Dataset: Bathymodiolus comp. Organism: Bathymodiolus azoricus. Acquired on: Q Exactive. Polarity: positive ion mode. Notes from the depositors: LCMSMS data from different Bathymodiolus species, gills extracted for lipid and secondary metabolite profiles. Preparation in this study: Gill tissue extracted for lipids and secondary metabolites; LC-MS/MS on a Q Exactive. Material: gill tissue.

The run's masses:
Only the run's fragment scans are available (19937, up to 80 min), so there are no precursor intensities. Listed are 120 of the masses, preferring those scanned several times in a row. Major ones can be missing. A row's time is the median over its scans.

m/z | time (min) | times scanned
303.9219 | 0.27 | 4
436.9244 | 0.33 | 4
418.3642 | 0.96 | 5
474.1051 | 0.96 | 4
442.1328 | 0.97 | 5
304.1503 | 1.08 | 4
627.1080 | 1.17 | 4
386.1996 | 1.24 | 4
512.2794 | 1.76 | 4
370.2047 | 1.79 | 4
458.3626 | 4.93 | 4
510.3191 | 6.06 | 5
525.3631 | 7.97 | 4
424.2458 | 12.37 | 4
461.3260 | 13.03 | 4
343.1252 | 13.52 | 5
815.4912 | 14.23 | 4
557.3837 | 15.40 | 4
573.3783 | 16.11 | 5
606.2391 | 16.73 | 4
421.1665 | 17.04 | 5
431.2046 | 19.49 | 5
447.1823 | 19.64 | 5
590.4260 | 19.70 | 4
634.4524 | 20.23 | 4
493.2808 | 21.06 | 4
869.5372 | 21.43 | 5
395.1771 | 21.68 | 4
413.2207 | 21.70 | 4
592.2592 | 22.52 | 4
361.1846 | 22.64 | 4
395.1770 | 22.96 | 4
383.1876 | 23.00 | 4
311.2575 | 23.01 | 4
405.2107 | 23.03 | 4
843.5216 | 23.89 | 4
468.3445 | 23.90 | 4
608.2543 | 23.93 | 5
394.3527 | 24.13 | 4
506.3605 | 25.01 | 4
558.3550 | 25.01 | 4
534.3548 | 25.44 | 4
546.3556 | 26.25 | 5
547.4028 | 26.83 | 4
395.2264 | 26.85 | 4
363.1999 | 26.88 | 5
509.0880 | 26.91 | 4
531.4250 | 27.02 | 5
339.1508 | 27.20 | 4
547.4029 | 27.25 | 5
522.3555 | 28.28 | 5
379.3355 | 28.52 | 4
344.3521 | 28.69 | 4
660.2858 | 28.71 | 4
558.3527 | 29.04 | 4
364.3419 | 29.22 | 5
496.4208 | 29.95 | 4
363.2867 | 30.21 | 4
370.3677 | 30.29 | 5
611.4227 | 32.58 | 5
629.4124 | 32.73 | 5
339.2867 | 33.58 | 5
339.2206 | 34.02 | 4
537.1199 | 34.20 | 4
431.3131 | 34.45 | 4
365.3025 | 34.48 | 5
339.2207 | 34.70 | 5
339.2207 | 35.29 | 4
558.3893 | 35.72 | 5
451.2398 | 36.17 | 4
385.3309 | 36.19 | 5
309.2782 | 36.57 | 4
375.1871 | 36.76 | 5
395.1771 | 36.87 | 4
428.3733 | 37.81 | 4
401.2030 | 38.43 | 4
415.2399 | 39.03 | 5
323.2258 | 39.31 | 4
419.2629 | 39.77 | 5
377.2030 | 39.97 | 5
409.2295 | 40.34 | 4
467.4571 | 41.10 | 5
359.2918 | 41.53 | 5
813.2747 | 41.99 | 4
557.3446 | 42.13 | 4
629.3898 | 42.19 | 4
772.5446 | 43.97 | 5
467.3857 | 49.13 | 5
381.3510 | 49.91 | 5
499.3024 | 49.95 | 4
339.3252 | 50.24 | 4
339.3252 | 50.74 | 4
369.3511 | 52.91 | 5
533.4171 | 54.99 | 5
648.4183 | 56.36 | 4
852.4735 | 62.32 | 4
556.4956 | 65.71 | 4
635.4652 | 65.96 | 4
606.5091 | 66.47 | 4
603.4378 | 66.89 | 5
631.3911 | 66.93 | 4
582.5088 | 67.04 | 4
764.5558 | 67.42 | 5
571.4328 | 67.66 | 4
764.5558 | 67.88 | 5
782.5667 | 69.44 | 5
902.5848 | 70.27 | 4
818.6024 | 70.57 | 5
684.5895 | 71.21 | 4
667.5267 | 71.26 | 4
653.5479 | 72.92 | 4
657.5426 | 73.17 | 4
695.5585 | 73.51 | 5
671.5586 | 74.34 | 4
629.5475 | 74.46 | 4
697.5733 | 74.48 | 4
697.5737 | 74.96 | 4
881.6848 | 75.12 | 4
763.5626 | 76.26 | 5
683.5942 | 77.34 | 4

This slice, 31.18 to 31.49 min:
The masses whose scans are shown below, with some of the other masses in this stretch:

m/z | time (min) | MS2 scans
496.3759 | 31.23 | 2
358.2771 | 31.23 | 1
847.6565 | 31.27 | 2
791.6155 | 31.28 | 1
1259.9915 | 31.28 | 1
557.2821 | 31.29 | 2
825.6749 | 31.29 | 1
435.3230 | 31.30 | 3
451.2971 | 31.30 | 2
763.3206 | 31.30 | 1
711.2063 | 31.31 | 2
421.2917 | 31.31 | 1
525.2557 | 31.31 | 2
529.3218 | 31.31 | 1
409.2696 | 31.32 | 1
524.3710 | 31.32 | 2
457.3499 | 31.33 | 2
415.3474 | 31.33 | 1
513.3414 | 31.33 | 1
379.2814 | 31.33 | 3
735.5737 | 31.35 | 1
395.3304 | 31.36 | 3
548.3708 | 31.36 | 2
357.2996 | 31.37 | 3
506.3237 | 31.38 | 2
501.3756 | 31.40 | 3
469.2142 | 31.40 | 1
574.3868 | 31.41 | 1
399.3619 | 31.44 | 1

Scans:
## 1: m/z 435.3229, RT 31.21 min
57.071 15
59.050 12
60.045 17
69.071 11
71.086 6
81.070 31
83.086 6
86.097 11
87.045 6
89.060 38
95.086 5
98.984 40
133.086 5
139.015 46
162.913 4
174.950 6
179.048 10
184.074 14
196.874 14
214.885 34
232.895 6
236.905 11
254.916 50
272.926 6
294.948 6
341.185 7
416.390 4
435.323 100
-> Small ions: 133.086 C6H13O3+, 95.086 C7H11+, 89.060 C4H9O2+, 87.045 C4H7O2+, 86.097 C5H12N+, 83.086 C6H11+, 81.070 C6H9+, 71.086 C5H11+, 69.071 C5H9+, 60.045 C2H6NO+, 57.071 C4H9+.

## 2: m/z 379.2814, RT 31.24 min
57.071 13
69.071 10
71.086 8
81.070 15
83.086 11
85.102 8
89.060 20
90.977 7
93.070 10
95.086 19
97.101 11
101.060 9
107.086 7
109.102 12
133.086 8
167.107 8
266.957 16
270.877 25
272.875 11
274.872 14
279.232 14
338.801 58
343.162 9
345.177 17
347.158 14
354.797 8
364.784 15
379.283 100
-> C21H40NaO4+; most likely C21H40O4 as [M+Na]+. No structure assigned.

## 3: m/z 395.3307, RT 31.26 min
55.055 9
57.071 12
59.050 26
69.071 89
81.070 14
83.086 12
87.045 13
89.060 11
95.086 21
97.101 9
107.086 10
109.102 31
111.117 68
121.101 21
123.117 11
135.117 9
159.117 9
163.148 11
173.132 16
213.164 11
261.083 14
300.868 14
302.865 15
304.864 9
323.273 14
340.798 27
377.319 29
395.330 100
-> Best ion formula, uncertain: C28H43O+. (p = 0.81).
Peak assignments:
55.055 = C4H7+
57.071 = C4H9+
59.050 = C3H7O+
69.071 = C5H9+
81.070 = C6H9+
83.086 = C6H11+
95.086 = C7H11+
97.101 = C7H13+
107.086 = C8H11+
109.102 = C8H13+
111.117 = C8H15+
121.101 = C9H13+
123.117 = C9H15+
135.117 = C10H15+
159.117 = C12H15+
163.148 = C12H19+
173.132 = C13H17+
213.164 = C16H21+
323.273 = C24H35+ (C4H8O lost)
395.330 = precursor

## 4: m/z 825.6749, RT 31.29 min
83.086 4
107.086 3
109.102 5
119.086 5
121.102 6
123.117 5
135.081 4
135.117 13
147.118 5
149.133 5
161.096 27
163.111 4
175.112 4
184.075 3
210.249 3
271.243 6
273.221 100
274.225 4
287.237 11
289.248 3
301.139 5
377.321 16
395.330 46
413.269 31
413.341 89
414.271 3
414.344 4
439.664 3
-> Best ion formula, uncertain: C56H89O4+. (p = 0.57).
Peak assignments:
109.102 = C8H13+
119.086 = C9H11+
121.102 = C9H13+
123.117 = C9H15+
135.117 = C10H15+
147.118 = C11H15+
149.133 = C11H17+
161.096 = C11H13O+
175.112 = C12H15O+
271.243 = C20H31+
273.221 = C19H29O+
287.237 = C20H31O+
377.321 = C28H41+
413.269 = C26H37O4+

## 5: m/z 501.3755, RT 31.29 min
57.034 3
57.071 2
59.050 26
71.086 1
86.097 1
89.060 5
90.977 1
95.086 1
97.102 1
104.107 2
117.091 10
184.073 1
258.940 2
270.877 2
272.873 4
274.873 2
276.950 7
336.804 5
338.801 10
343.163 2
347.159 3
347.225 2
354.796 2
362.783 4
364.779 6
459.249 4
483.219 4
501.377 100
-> Best ion formula, uncertain: C26H54NaO7+. Another ion of the same compound would help confirm this.

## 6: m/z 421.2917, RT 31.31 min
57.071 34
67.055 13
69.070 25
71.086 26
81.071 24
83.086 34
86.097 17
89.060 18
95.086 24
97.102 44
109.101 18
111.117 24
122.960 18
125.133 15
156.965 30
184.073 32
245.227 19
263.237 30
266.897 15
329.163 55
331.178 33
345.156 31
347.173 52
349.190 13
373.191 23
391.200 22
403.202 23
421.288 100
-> Small ions: 125.133 C9H17+, 111.117 C8H15+, 109.101 C8H13+, 97.102 C7H13+, 95.086 C7H11+, 89.060 C4H9O2+, 86.097 C5H12N+, 83.086 C6H11+, 81.071 C6H9+, 71.086 C5H11+, 69.070 C5H9+, 67.055 C5H7+.

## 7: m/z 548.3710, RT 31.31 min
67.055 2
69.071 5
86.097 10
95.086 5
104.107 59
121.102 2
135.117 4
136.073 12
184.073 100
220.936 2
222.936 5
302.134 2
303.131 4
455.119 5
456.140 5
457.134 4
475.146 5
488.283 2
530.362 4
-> Lipid: LPC 20:2 (C28H54NO7P, [M+H]+).
Peak assignments:
69.071 = C5H9+
86.097 = C5H12N+
95.086 = C7H11+
104.107 = C5H14NO+
184.073 = C5H15NO4P+
530.362 = C28H53NO6P+ (H2O lost)

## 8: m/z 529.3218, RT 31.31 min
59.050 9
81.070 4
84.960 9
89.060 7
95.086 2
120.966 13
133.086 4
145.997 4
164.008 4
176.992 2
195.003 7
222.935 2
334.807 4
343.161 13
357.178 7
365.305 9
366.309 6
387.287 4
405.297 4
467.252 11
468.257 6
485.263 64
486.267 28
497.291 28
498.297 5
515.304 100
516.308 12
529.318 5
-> Small ions: 89.060 C4H9O2+, 59.050 C3H7O+.

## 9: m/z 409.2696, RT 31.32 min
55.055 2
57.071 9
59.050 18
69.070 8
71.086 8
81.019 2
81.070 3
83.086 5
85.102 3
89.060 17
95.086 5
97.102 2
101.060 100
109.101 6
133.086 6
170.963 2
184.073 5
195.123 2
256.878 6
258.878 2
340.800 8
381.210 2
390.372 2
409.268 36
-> Small ions: 109.101 C8H13+, 101.060 C5H9O2+, 95.086 C7H11+, 89.060 C4H9O2+, 83.086 C6H11+, 71.086 C5H11+, 69.070 C5H9+, 57.071 C4H9+.

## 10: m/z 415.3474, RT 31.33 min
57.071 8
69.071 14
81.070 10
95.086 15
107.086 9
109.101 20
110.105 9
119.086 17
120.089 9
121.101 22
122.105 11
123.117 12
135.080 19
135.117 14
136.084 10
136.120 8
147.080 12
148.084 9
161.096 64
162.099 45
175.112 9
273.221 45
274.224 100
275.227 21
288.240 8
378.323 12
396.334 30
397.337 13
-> Best ion formula, uncertain: C28H45O2+. The selected precursor is its M+2 isotope peak. (p = 0.67)

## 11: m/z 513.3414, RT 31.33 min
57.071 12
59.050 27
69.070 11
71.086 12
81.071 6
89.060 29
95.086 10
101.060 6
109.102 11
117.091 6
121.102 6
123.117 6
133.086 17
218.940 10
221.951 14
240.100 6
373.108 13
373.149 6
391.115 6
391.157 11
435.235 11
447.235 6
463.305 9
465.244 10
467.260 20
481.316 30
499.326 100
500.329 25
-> Best ion formula, uncertain: C28H49O8+. This spectrum alone may not be enough to confirm it.

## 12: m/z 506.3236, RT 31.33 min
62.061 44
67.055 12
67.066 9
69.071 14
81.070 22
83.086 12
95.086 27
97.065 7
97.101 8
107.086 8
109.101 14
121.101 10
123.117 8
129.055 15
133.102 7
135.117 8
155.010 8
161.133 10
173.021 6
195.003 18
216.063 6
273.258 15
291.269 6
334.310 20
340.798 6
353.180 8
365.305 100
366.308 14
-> lysophosphatidylethanolamine; LPE 20:2; C25H48NO7P; [M+H]+.
Peak assignments:
62.061 = C2H8NO+
67.055 = C5H7+
69.071 = C5H9+
81.070 = C6H9+
83.086 = C6H11+
95.086 = C7H11+
97.065 = C6H9O+
97.101 = C7H13+
107.086 = C8H11+
109.101 = C8H13+
121.101 = C9H13+
123.117 = C9H15+
129.055 = C6H9O3+
133.102 = C10H13+
135.117 = C10H15+
155.010 = C3H8O5P+
161.133 = C12H17+
173.021 = C3H10O6P+
216.063 = C5H15NO6P+
273.258 = C20H33+
291.269 = C20H35O+
365.305 = C23H41O3+

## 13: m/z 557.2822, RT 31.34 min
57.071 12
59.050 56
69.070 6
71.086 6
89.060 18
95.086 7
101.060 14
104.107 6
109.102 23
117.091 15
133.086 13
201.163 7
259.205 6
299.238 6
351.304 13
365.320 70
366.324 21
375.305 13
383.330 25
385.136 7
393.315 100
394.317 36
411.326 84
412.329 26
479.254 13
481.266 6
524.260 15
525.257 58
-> Losses from the precursor: CH4O to 525.257. Small ions: 133.086 C6H13O3+, 117.091 C6H13O2+, 109.102 C8H13+, 104.107 C5H14NO+, 101.060 C5H9O2+, 95.086 C7H11+, 89.060 C4H9O2+, 71.086 C5H11+, 69.070 C5H9+.

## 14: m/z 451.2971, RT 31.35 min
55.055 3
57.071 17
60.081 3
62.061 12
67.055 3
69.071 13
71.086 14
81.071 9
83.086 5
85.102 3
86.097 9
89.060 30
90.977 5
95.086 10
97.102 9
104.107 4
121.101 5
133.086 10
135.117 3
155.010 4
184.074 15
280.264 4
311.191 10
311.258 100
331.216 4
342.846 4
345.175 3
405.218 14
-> The ion is C28H44KO2+. Another ion of the same compound would help confirm this.

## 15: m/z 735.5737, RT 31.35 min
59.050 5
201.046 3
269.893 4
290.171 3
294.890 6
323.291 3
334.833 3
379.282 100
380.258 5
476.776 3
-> Probably MG 18:1, C21H40O4, as [2M+Na]+. Another ion of the same compound would help confirm this. (p = 0.89).
Peak assignments:
59.050 = C3H7O+
379.282 = C21H40NaO4+

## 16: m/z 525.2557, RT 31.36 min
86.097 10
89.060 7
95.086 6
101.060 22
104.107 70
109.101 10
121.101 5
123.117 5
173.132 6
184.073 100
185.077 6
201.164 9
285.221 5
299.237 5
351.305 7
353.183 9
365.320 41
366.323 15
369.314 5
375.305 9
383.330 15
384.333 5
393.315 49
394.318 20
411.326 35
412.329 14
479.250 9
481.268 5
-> Small ions: 123.117 C9H15+, 109.101 C8H13+, 104.107 C5H14NO+, 101.060 C5H9O2+, 95.086 C7H11+, 89.060 C4H9O2+, 86.097 C5H12N+.

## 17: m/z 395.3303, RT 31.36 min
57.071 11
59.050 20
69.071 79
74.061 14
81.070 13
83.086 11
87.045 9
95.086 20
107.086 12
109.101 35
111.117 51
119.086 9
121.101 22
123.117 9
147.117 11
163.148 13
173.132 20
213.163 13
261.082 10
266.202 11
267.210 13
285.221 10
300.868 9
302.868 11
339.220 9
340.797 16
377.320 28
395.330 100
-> Best ion formula, uncertain: C28H43O+. (p = 0.81).
Peak assignments:
57.071 = C4H9+
59.050 = C3H7O+
69.071 = C5H9+
81.070 = C6H9+
83.086 = C6H11+
95.086 = C7H11+
107.086 = C8H11+
109.101 = C8H13+
111.117 = C8H15+
119.086 = C9H11+
121.101 = C9H13+
123.117 = C9H15+
147.117 = C11H15+
163.148 = C12H19+
173.132 = C13H17+
285.221 = C20H29O+
395.330 = precursor

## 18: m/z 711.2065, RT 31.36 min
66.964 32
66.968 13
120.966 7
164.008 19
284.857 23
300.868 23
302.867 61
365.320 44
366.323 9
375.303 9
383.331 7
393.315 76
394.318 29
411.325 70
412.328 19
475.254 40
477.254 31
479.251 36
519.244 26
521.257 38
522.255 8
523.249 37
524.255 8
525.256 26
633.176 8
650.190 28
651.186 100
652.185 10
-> Losses from the precursor: C2H4O2 to 651.186.

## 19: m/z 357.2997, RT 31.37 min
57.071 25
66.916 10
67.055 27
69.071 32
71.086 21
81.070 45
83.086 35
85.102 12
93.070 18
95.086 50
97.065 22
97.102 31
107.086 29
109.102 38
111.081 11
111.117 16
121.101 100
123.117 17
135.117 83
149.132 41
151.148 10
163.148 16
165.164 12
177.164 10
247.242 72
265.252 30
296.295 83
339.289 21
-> Comes out with scan 15, and the two masses fit one molecule, C21H40O4, as [2M+Na]+ there and [M+H]+ here. C21H40O4, seen as [M+H]+: MG 18:1. Class: monoacylglycerol.
Peak assignments:
57.071 = C4H9+
67.055 = C5H7+
69.071 = C5H9+
71.086 = C5H11+
81.070 = C6H9+
83.086 = C6H11+
85.102 = C6H13+
93.070 = C7H9+
95.086 = C7H11+
97.065 = C6H9O+
97.102 = C7H13+
107.086 = C8H11+
109.102 = C8H13+
111.081 = C7H11O+
111.117 = C8H15+
121.101 = C9H13+
123.117 = C9H15+
135.117 = C10H15+
149.132 = C11H17+
151.148 = C11H19+
163.148 = C12H19+
165.164 = C12H21+
177.164 = C13H21+
247.242 = C18H31+
265.252 = C18H33O+ (C3H8O3 lost)
339.289 = C21H39O3+ (H2O lost)

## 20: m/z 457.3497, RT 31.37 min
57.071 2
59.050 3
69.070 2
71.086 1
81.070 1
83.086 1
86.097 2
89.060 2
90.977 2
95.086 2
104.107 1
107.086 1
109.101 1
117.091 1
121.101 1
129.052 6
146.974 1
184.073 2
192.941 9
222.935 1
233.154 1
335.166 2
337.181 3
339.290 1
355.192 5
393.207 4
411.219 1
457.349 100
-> Small ions: 121.101 C9H13+, 117.091 C6H13O2+, 109.101 C8H13+, 107.086 C8H11+, 104.107 C5H14NO+, 95.086 C7H11+, 89.060 C4H9O2+, 86.097 C5H12N+, 83.086 C6H11+, 81.070 C6H9+, 71.086 C5H11+, 69.070 C5H9+, 59.050 C3H7O+, 57.071 C4H9+.

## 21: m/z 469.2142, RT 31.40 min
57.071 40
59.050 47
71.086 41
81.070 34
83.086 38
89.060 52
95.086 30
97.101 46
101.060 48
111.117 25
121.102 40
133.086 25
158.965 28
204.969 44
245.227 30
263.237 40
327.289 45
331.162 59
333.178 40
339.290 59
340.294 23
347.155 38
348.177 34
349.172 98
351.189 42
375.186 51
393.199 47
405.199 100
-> Losses from the precursor: CH2O2 + H2O to 405.199. Small ions: 133.086 C6H13O3+, 121.102 C9H13+, 111.117 C8H15+, 101.060 C5H9O2+, 97.101 C7H13+, 95.086 C7H11+, 89.060 C4H9O2+, 83.086 C6H11+, 81.070 C6H9+, 71.086 C5H11+, 59.050 C3H7O+.

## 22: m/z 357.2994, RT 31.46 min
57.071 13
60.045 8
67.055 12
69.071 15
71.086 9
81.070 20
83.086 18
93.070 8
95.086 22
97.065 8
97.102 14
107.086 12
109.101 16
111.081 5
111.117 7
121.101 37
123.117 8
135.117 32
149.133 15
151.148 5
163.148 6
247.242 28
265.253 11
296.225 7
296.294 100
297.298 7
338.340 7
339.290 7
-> Elutes with scan 15, and the two masses fit one molecule, C21H40O4, as [2M+Na]+ there and [M+H]+ here. That would make the ion C21H41O4+.
Peak assignments:
57.071 = C4H9+
67.055 = C5H7+
69.071 = C5H9+
71.086 = C5H11+
81.070 = C6H9+
83.086 = C6H11+
93.070 = C7H9+
95.086 = C7H11+
97.065 = C6H9O+
97.102 = C7H13+
107.086 = C8H11+
109.101 = C8H13+
111.081 = C7H11O+
111.117 = C8H15+
121.101 = C9H13+
123.117 = C9H15+
135.117 = C10H15+
149.133 = C11H17+
151.148 = C11H19+
163.148 = C12H19+
247.242 = C18H31+
265.253 = C18H33O+ (C3H8O3 lost)
339.290 = C21H39O3+ (H2O lost)

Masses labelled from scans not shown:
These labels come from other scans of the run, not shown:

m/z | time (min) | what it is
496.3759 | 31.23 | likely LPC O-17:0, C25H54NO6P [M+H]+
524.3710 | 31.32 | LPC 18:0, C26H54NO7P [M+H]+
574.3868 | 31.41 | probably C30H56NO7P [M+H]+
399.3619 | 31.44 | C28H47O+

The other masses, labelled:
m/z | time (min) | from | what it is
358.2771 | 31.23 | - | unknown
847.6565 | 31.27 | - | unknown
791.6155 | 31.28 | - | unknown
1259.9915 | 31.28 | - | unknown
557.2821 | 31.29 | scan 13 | unknown
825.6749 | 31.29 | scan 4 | tentatively C56H89O4+
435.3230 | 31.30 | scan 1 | unknown
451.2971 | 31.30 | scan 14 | probably C28H44KO2+
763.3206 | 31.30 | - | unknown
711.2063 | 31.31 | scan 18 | unknown
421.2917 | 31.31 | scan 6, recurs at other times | unknown (perhaps background, or a peak's tail)
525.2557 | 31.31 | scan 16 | unknown
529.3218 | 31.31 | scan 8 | unknown
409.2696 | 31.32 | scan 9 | unknown
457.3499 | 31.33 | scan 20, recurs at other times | unknown (perhaps background, or a peak's tail)
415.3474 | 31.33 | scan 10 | perhaps an isotope peak of C28H45O2+
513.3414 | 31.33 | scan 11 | tentatively C28H49O8+
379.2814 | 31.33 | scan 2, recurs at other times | probably C21H40O4 [M+Na]+ (perhaps background, or a peak's tail)
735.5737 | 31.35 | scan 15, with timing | probably [2M+Na]+ of the molecule that gives 357.2996 (putatively MG 18:1)
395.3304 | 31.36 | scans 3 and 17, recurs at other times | tentatively C28H43O+ (perhaps background, or a peak's tail)
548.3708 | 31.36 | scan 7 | LPC 20:2, C28H54NO7P [M+H]+
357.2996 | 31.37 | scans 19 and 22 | putatively MG 18:1, C21H40O4 [M+H]+
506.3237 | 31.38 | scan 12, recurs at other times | LPE 20:2, C25H48NO7P [M+H]+ (perhaps background, or a peak's tail)
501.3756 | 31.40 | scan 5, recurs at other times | tentatively C26H54NaO7+ (perhaps background, or a peak's tail)
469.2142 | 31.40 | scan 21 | unknown

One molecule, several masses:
- At 31.37 min, 2 masses probably come from one molecule, putatively MG 18:1 (C21H40O4): 357.2996 [M+H]+ and 735.5737 [2M+Na]+.